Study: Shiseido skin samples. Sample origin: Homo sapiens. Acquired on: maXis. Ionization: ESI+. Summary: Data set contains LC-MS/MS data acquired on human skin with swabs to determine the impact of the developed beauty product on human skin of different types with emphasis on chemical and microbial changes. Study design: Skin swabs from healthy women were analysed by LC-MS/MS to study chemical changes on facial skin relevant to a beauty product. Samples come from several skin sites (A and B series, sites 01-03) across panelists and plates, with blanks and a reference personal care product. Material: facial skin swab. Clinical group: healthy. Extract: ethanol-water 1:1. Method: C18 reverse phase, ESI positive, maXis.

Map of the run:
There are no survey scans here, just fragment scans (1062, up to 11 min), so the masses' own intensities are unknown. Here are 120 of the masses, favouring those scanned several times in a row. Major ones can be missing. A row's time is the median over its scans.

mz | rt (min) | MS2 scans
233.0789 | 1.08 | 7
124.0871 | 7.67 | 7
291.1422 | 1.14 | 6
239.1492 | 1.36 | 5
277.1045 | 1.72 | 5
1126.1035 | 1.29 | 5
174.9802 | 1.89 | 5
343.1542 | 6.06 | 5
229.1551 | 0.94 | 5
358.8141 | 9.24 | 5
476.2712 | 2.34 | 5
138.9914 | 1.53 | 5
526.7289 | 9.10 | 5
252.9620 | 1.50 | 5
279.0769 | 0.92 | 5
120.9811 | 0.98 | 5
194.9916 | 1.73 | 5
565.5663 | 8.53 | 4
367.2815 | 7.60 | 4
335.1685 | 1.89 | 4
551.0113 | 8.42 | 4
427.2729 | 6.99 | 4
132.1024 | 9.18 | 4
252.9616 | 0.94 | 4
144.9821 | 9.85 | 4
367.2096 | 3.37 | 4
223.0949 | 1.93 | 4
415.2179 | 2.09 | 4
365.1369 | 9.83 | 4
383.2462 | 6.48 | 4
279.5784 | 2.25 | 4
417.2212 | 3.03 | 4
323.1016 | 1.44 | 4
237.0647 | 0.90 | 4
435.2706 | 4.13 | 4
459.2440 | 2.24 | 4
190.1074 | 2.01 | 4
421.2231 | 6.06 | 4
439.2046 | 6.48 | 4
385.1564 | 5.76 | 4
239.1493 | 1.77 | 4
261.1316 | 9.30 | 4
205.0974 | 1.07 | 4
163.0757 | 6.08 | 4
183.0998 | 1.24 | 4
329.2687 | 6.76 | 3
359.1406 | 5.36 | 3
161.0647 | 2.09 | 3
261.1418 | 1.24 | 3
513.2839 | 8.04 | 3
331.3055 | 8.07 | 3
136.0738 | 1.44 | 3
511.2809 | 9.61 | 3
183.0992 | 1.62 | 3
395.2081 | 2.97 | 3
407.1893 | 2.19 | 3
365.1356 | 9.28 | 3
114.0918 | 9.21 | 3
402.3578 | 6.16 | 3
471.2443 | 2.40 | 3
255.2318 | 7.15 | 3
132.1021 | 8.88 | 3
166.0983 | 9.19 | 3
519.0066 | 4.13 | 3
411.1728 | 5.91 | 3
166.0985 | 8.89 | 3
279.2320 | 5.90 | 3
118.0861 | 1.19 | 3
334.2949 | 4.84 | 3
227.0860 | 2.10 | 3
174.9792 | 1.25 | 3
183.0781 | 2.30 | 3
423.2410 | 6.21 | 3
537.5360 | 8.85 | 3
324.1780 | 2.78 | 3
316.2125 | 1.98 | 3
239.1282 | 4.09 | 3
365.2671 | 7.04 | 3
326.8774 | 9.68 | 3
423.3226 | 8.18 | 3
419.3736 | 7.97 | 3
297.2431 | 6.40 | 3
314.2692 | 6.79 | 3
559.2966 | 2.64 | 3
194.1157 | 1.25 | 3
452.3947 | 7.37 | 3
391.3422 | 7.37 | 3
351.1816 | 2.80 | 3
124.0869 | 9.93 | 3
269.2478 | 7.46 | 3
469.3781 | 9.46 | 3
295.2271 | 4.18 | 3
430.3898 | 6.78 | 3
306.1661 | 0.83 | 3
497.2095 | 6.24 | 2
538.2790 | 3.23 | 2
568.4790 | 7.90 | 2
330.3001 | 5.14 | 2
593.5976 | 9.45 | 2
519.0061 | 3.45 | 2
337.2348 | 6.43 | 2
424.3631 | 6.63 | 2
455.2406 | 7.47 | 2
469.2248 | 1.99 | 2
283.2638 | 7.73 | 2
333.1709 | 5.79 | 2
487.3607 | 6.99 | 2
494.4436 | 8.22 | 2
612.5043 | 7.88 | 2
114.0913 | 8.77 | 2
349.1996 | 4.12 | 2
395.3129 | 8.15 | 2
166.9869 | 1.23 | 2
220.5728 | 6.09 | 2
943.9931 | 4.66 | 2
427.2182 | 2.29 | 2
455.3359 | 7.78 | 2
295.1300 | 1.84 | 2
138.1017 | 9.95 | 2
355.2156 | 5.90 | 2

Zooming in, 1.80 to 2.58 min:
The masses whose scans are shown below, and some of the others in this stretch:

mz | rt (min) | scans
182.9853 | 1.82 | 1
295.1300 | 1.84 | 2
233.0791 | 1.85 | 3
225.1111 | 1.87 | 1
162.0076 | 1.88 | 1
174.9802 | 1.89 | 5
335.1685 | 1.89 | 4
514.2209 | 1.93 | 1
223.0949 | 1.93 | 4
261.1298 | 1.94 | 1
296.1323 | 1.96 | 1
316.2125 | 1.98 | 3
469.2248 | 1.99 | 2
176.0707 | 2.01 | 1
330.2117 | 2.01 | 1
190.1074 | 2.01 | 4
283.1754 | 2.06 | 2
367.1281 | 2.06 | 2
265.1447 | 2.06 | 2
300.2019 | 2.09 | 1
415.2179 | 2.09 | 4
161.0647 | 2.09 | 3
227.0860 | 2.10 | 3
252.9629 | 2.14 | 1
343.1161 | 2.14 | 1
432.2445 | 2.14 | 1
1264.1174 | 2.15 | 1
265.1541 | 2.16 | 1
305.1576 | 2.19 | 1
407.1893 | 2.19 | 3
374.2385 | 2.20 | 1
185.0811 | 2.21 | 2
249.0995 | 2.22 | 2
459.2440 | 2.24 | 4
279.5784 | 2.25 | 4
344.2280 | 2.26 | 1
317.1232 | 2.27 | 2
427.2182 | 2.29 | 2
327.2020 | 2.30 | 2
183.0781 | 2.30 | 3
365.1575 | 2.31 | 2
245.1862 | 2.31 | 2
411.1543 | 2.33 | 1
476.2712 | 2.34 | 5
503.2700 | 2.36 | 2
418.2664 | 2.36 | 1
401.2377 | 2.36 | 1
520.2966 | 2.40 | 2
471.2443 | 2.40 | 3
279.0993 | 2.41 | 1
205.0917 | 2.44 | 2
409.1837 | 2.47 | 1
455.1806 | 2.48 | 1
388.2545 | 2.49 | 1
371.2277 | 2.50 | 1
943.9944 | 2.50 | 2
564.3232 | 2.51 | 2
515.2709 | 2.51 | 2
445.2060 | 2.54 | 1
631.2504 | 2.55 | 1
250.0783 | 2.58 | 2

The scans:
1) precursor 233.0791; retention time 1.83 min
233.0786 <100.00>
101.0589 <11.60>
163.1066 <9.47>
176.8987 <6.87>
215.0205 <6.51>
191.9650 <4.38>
Best ion formula, uncertain: C11H14NaO4+.

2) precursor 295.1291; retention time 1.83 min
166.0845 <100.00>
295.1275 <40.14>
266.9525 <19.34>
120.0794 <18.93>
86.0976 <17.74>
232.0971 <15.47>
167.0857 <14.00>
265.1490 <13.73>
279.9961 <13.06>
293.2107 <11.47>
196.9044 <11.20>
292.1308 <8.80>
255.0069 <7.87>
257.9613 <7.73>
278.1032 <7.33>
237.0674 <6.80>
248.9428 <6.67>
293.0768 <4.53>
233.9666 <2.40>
Tentatively Glutamylphenylalanine, NC(CCC(=O)NC(Cc1ccccc1)C(=O)O)C(=O)O or a related isomer (C14H18N2O5, [M+H]+). (p = 0.60). Likely class: Carboxylic acids and derivatives.
Fragment ions: 86.0976 C5H12N+; 120.0794 C8H10N+; 232.0971 C13H14NO3+ loss of CH5NO2; 278.1032 C14H16NO5+ loss of NH3; 295.1275 C14H19N2O5+ precursor
Ranked candidates for C14H18N2O5 [M+H]+: Glutamylphenylalanine, NC(CCC(=O)NC(Cc1ccccc1)C(=O)O)C(=O)O: 0.47; none of these: 0.53

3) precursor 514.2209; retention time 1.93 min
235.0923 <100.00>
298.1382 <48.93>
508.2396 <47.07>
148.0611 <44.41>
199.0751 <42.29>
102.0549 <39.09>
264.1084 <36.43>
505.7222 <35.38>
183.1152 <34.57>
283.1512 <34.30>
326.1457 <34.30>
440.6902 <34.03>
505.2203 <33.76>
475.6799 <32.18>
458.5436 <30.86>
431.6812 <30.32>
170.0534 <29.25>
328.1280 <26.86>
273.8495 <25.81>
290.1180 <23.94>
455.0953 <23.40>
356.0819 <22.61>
By mass alone: 102.0549 C4H8NO2+. No formula scored well. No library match.

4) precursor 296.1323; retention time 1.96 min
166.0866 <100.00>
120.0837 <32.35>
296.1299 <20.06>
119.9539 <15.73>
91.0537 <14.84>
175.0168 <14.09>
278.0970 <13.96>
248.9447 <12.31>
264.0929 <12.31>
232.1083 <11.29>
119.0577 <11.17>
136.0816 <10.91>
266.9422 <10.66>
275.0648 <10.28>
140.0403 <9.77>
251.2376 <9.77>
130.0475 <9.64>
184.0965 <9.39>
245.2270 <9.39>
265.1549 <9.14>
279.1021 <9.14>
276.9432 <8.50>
Best ion formula, uncertain: C14H19N2O5+. The selected precursor is its M+1 isotope peak.

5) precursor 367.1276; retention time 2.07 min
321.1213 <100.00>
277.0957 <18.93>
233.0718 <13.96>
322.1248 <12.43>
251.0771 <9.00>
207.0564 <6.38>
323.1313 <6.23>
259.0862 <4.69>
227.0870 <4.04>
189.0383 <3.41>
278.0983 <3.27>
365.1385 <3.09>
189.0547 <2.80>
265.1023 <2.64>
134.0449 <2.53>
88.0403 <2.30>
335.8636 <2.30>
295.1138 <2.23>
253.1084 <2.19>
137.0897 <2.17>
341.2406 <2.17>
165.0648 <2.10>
Precursor loses CH2O2 to 321.1213. Formula candidates: C18H18F3N2O3+ 0.48. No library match.

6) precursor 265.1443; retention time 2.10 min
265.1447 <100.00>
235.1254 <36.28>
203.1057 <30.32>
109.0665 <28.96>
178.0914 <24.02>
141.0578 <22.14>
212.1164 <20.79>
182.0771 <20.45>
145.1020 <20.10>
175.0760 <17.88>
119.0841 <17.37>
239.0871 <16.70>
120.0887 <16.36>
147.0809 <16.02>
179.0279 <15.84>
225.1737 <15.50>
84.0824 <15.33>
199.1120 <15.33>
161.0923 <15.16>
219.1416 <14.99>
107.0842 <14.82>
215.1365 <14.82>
By mass alone: 109.0665 C7H9O+, 84.0824 C5H10N+. No formula scored well. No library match.

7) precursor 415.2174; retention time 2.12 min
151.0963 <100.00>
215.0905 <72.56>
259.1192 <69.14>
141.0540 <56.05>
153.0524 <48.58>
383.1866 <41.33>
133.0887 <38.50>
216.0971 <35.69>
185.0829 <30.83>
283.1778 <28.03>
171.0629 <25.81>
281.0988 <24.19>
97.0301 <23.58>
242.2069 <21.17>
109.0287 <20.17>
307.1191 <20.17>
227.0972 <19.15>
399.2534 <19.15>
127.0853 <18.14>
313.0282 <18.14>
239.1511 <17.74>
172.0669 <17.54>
Precursor loses C5H8O4 to 283.1778. By mass alone: 97.0301 C5H5O2+. No formula scored well. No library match.

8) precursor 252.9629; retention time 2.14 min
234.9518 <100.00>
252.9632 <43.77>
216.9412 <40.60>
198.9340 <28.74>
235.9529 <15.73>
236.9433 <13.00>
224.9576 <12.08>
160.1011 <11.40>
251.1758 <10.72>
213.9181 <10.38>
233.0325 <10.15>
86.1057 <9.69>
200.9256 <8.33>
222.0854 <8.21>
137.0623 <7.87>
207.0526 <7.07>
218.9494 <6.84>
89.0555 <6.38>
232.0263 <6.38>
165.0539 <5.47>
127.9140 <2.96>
Likely inorganic or metal-containing ion. (p = 0.80)

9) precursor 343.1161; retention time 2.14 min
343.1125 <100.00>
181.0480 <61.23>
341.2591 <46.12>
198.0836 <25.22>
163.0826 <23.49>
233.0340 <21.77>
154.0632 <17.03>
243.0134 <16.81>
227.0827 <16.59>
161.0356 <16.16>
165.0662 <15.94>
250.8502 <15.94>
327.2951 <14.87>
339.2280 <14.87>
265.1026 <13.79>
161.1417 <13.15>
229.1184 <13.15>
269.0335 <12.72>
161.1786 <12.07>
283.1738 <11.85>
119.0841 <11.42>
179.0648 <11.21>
Best ion formula, uncertain: C17H20NaO6+.

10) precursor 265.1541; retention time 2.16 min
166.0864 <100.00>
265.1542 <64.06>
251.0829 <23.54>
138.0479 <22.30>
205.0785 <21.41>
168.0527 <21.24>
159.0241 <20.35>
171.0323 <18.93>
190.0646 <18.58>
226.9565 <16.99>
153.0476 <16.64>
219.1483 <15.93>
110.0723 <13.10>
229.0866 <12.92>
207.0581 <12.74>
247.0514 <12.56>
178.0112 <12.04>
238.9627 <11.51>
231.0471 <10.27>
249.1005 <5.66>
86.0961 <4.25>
Precursor loses CH2O2 to 219.1483. Formula candidates: C14H21N2O3+ 0.44. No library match.

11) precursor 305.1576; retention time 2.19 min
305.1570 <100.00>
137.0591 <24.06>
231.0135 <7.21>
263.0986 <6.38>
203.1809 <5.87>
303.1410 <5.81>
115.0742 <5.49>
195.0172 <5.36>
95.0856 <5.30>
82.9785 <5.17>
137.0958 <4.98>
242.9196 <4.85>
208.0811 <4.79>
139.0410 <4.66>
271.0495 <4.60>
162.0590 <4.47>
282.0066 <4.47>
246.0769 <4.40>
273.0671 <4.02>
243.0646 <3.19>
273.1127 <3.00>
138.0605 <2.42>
Best ion formula, uncertain: C12H26NaO7+. This ion alone may not settle the call.

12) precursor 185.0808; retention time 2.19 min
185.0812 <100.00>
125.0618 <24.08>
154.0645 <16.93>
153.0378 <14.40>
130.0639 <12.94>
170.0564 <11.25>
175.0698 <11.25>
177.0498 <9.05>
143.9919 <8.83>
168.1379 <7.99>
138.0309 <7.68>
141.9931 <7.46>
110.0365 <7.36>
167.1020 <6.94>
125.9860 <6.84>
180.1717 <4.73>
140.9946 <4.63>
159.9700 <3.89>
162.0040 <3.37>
Composition C9H13O4+; not identified further. This scan alone may not settle the call.

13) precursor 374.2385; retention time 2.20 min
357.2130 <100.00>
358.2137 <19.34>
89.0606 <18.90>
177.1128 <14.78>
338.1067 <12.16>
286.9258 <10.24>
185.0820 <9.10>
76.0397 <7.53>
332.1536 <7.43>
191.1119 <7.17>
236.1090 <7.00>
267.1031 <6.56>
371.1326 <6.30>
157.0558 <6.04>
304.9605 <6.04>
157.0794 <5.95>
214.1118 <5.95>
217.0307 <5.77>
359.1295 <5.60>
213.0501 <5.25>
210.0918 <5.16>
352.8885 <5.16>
C15H36NO9+; most likely C15H32O9 as [M+NH4]+. No structure assigned. (p = 0.91). Likely class: Glycerolipids. This scan alone may not settle the call.
Fragment ions: 89.0606 C4H9O2+; 177.1128 C8H17O4+; 185.0820 C9H13O4+; 357.2130 C15H33O9+ loss of NH3
Ranked candidates for C15H32O9 [M+NH4]+: OCCOCCOCCOCCOCC(O)COCCOCCO (in silico): 0.05; 1,3-bis[2-[2-(2-hydroxyethoxy)ethoxy]ethoxy]propan-2-ol, OCCOCCOCCOCC(O)COCCOCCOCCO: 0.05; OCCOCCOCCOCCOCCOCC(O)COCCO (in silico): 0.03; none of these: 0.87

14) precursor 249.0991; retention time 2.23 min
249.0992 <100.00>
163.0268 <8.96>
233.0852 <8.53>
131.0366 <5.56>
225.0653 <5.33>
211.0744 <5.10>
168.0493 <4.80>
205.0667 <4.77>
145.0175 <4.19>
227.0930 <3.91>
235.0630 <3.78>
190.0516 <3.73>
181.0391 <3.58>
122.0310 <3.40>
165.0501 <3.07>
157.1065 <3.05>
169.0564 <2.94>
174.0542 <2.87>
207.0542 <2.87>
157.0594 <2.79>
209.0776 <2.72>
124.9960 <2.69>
Precursor loses C3H6 to 207.0542. No formula scored well. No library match.

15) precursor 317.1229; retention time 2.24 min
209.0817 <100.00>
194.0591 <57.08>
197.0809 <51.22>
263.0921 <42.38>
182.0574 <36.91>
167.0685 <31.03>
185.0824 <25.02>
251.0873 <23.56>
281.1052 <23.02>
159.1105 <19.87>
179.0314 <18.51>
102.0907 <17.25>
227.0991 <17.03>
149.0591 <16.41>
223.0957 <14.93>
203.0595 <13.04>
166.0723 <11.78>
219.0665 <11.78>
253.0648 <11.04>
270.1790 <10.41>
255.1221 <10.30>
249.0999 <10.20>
Best ion formula, uncertain: C14H21O8+. (p = 0.83).
Fragment ions: 149.0591 C9H9O2+; 167.0685 C9H11O3+; 185.0824 C9H13O4+; 197.0809 C10H13O4+; 209.0817 C11H13O4+; 219.0665 C12H11O4+; 223.0957 C12H15O4+ loss of C2H6O4; 249.0999 C10H17O7+ loss of C4H4O; 255.1221 C13H19O5+ loss of CH2O3; 263.0921 C14H15O5+ loss of 3 H2O; 281.1052 C14H17O6+ loss of 2 H2O

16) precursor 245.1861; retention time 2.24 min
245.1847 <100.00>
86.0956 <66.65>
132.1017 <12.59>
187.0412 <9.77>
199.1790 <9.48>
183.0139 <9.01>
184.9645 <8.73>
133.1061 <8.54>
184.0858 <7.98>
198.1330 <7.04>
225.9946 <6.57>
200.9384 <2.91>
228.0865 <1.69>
C12H25N2O3+; most likely C12H24N2O3 as [M+H]+. No structure assigned. (p = 0.94). Likely class: Carboxylic acids and derivatives.
Fragment ions: 86.0956 C5H12N+; 132.1017 C6H14NO2+; 199.1790 C11H23N2O+ loss of CH2O2; 245.1847 C12H25N2O3+ precursor
Ranked candidates for C12H24N2O3 [M+H]+: Leucylleucine, CC(C)CC(N)C(=O)NC(CC(C)C)C(=O)O: 0.29; H-Leu-Ile-OH, CCC(C)C(NC(=O)C(N)CC(C)C)C(=O)O: 0.08; H-Ile-Leu-OH, CCC(C)C(N)C(=O)NC(CC(C)C)C(=O)O: 0.05; 2-(2-aminohexanoylamino)-4-methylpentanoic acid, CCCCC(N)C(=O)NC(CC(C)C)C(=O)O: 0.04; none of these: 0.54

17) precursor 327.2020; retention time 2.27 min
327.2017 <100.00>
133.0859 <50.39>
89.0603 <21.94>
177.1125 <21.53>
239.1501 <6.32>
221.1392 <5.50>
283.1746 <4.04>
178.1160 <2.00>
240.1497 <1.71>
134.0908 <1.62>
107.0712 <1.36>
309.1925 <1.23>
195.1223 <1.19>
Composition C14H31O8+; not identified further. (p = 1.00). Likely class: Organooxygen compounds.
Fragment ions: 89.0603 C4H9O2+; 133.0859 C6H13O3+; 177.1125 C8H17O4+; 221.1392 C10H21O5+; 239.1501 C10H23O6+ loss of C4H8O2; 283.1746 C12H27O7+ loss of C2H4O; 327.2017 C14H31O8+ precursor

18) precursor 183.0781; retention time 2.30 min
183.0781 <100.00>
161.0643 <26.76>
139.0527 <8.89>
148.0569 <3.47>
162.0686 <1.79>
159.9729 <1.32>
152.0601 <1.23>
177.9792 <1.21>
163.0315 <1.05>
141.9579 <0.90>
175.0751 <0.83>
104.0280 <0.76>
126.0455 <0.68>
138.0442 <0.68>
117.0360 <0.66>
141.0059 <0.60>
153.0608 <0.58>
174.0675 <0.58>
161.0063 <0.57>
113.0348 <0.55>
Likely inorganic or metal-containing ion. This scan alone may not settle the call. (p = 0.76)

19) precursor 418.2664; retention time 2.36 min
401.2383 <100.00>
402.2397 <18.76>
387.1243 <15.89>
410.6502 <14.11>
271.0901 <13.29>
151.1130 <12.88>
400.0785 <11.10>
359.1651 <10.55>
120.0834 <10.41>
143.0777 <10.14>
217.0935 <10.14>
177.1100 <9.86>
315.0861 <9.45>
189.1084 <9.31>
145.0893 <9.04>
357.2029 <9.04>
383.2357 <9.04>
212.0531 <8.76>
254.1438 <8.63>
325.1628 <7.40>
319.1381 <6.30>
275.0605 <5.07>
C17H40NO10+; most likely C17H36O10 as [M+NH4]+. No structure assigned. (p = 0.80). Likely class: Glycerolipids. This scan alone may not settle the call.
Fragment ions: 151.1130 C10H15O+; 401.2383 C17H37O10+ loss of NH3

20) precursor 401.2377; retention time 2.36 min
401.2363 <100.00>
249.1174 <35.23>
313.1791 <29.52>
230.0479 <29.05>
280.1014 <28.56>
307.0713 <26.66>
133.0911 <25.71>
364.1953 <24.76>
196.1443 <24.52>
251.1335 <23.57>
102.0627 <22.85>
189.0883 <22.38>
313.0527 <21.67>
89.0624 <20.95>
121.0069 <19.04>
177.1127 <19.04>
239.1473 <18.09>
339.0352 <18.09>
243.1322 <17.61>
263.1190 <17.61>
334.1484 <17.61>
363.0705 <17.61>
Elutes with scan 19, and together they fit one molecule, C17H36O10, as [M+NH4]+ there and [M+H]+ here. So this ion is probably C17H37O10+.

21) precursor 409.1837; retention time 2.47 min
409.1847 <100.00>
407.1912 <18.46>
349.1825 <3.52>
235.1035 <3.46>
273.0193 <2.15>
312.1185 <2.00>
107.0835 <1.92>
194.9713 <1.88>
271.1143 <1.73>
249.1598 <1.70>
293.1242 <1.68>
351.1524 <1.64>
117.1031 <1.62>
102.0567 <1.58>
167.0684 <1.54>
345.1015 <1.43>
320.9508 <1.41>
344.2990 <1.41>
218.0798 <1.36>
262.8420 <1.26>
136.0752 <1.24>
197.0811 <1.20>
Best ion formula, uncertain: C16H34KO9+. This ion alone may not settle the call.

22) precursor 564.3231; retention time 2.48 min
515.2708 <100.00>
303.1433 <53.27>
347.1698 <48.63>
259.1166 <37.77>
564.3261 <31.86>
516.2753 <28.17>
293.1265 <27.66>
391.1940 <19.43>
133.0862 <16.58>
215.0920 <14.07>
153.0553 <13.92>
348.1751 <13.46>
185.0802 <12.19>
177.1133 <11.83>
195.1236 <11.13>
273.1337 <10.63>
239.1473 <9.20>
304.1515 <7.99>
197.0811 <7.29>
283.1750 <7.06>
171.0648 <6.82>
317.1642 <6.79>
No formula scored well. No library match.

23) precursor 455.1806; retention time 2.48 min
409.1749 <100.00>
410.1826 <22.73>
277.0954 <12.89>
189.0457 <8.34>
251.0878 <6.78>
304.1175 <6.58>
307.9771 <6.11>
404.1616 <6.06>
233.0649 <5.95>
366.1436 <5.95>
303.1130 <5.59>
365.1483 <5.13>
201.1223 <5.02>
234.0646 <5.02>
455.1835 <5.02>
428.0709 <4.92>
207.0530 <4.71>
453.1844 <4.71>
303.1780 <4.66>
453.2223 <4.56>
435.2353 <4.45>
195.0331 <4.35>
Precursor loses CH2O2 to 409.1749. Formula candidates: C24H27N2O7+ 0.53. If right, neutral C24H26N2O7, [M+H]+. Assuming C24H27N2O7+: assigned ions: 409.1749 C23H25N2O5+, 365.1483 C21H21N2O4+, 304.1175 C16H18NO5+, 303.1780 C22H23O+, 303.1130 C19H15N2O2+, 277.0954 C17H13N2O2+, 251.0878 C8H15N2O7+, 233.0649 C9H13O7+, 201.1223 C9H17N2O3+. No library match.

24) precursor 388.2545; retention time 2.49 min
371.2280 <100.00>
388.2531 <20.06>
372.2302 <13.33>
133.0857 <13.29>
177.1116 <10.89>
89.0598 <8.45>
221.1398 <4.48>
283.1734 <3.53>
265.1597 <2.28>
[M+NH4]+ of C16H34O9, probably Octaethylene glycol, OCCOCCOCCOCCOCCOCCOCCOCCO. (p = 0.88). Likely class: Organooxygen compounds.
Fragment ions: 89.0598 C4H9O2+; 133.0857 C6H13O3+; 177.1116 C8H17O4+; 371.2280 C16H35O9+ loss of NH3; 388.2531 C16H38NO9+ precursor
Ranked candidates for C16H34O9 [M+NH4]+: Octaethylene glycol, OCCOCCOCCOCCOCCOCCOCCOCCO: 0.88; none of these: 0.12

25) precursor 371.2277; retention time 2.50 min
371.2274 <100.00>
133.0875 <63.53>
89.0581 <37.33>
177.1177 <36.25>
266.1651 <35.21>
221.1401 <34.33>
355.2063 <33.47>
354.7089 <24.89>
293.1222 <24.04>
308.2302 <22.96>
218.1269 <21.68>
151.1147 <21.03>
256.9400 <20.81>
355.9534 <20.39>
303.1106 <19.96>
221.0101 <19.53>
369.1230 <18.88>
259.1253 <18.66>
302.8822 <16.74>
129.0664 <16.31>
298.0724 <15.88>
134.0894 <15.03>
Appears at about the same time as scan 24, and together they fit one molecule, C16H34O9, as [M+NH4]+ there and [M+H]+ here. That would make the ion C16H35O9+.

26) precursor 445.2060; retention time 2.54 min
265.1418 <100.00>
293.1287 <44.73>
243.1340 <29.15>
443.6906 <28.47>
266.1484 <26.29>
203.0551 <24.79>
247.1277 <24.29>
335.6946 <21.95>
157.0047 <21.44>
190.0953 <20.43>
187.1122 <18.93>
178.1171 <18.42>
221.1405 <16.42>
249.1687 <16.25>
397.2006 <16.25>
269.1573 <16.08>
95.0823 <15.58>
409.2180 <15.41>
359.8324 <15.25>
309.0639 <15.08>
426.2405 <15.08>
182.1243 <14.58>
Composition C21H33O10+; not identified further. This scan alone may not settle the call. Much of the strong signal is not assigned to this ion.

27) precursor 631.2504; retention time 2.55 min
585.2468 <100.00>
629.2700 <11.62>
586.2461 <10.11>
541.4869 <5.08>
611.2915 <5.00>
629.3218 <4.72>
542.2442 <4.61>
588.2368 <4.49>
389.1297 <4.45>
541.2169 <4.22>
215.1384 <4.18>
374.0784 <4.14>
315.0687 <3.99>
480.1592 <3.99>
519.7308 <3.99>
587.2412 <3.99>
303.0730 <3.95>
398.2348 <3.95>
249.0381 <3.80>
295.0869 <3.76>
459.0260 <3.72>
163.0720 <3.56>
Precursor loses CH2O2 to 585.2468. Formula candidates: C31H39N2O12+ 0.15. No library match.

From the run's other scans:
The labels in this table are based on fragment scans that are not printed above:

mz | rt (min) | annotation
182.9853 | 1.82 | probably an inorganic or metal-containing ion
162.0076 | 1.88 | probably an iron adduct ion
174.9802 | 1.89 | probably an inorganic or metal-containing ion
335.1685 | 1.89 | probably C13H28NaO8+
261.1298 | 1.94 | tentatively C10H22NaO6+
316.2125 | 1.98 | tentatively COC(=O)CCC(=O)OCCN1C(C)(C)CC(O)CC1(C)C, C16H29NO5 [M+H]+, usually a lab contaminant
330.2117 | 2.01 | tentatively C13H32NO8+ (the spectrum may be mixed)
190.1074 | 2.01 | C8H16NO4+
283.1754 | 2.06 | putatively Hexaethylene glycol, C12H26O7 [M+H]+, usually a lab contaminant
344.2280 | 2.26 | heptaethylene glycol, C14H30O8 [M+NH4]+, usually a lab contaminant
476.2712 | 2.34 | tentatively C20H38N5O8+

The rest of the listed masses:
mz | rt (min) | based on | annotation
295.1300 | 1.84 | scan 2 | tentatively Glutamylphenylalanine or an isomer, C14H18N2O5 [M+H]+
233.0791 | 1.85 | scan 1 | tentatively C11H14NaO4+
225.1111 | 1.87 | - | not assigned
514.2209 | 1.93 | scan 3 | not assigned
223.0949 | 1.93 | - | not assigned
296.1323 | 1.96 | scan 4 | perhaps an isotope peak of C14H19N2O5+
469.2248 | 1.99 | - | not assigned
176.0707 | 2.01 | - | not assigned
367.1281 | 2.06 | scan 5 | not assigned
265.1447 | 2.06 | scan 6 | not assigned
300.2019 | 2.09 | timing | probably [M+NH4]+ of the molecule that gives 283.1754 (putatively Hexaethylene glycol), usually a lab contaminant
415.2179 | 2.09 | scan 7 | not assigned
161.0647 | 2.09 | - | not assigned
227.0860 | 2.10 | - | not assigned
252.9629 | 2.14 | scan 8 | probably an inorganic or metal-containing ion
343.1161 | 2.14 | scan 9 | tentatively C17H20NaO6+
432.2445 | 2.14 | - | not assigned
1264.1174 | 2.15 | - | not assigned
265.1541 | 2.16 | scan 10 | not assigned
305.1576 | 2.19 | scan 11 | tentatively C12H26NaO7+
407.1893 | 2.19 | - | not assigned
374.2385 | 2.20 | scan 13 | probably C15H32O9 [M+NH4]+
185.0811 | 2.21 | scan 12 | probably C9H13O4+
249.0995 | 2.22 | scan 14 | not assigned
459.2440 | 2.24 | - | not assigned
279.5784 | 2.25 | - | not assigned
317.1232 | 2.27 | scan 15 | tentatively C14H21O8+
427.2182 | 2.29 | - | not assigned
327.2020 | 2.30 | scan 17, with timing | probably [M+H]+ of the molecule that gives 344.2280 (heptaethylene glycol), usually a lab contaminant
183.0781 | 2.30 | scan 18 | probably an inorganic or metal-containing ion
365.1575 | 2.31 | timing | probably [M+K]+ of the molecule that gives 344.2280 (heptaethylene glycol), usually a lab contaminant
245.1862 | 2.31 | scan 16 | probably C12H24N2O3 [M+H]+
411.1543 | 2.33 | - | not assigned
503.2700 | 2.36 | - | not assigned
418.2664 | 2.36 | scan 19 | probably C17H36O10 [M+NH4]+
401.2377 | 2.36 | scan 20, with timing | probably [M+H]+ of the molecule that gives 418.2664 (C17H36O10)
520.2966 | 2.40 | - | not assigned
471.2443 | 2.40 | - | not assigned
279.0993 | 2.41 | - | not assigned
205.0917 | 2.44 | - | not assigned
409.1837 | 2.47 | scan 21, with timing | probably [M+K]+ of the molecule that gives 388.2545 (likely Octaethylene glycol), usually a lab contaminant
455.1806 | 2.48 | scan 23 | not assigned
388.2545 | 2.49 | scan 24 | likely Octaethylene glycol, C16H34O9 [M+NH4]+, usually a lab contaminant
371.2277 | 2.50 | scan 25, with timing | probably [M+H]+ of the molecule that gives 388.2545 (likely Octaethylene glycol), usually a lab contaminant
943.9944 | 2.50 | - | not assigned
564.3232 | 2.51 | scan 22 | not assigned
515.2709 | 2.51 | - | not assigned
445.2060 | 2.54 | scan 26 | probably C21H33O10+ (the spectrum may be mixed)
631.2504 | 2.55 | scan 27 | not assigned
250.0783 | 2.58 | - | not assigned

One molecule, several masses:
- At 2.06 min, 2 masses probably come from one molecule, putatively Hexaethylene glycol (C12H26O7), usually a lab contaminant: 283.1754 [M+H]+ and 300.2019 [M+NH4]+.
- At 2.26 min, 3 masses probably come from one molecule, heptaethylene glycol (C14H30O8), usually a lab contaminant: 344.2280 [M+NH4]+, 327.2020 [M+H]+ and 365.1575 [M+K]+.
- At 2.36 min, 2 masses probably come from one molecule, C17H36O10: 418.2664 [M+NH4]+ and 401.2377 [M+H]+.
- At 2.49 min, 3 masses probably come from one molecule, likely Octaethylene glycol (C16H34O9), usually a lab contaminant: 388.2545 [M+NH4]+, 371.2277 [M+H]+ and 409.1837 [M+K]+.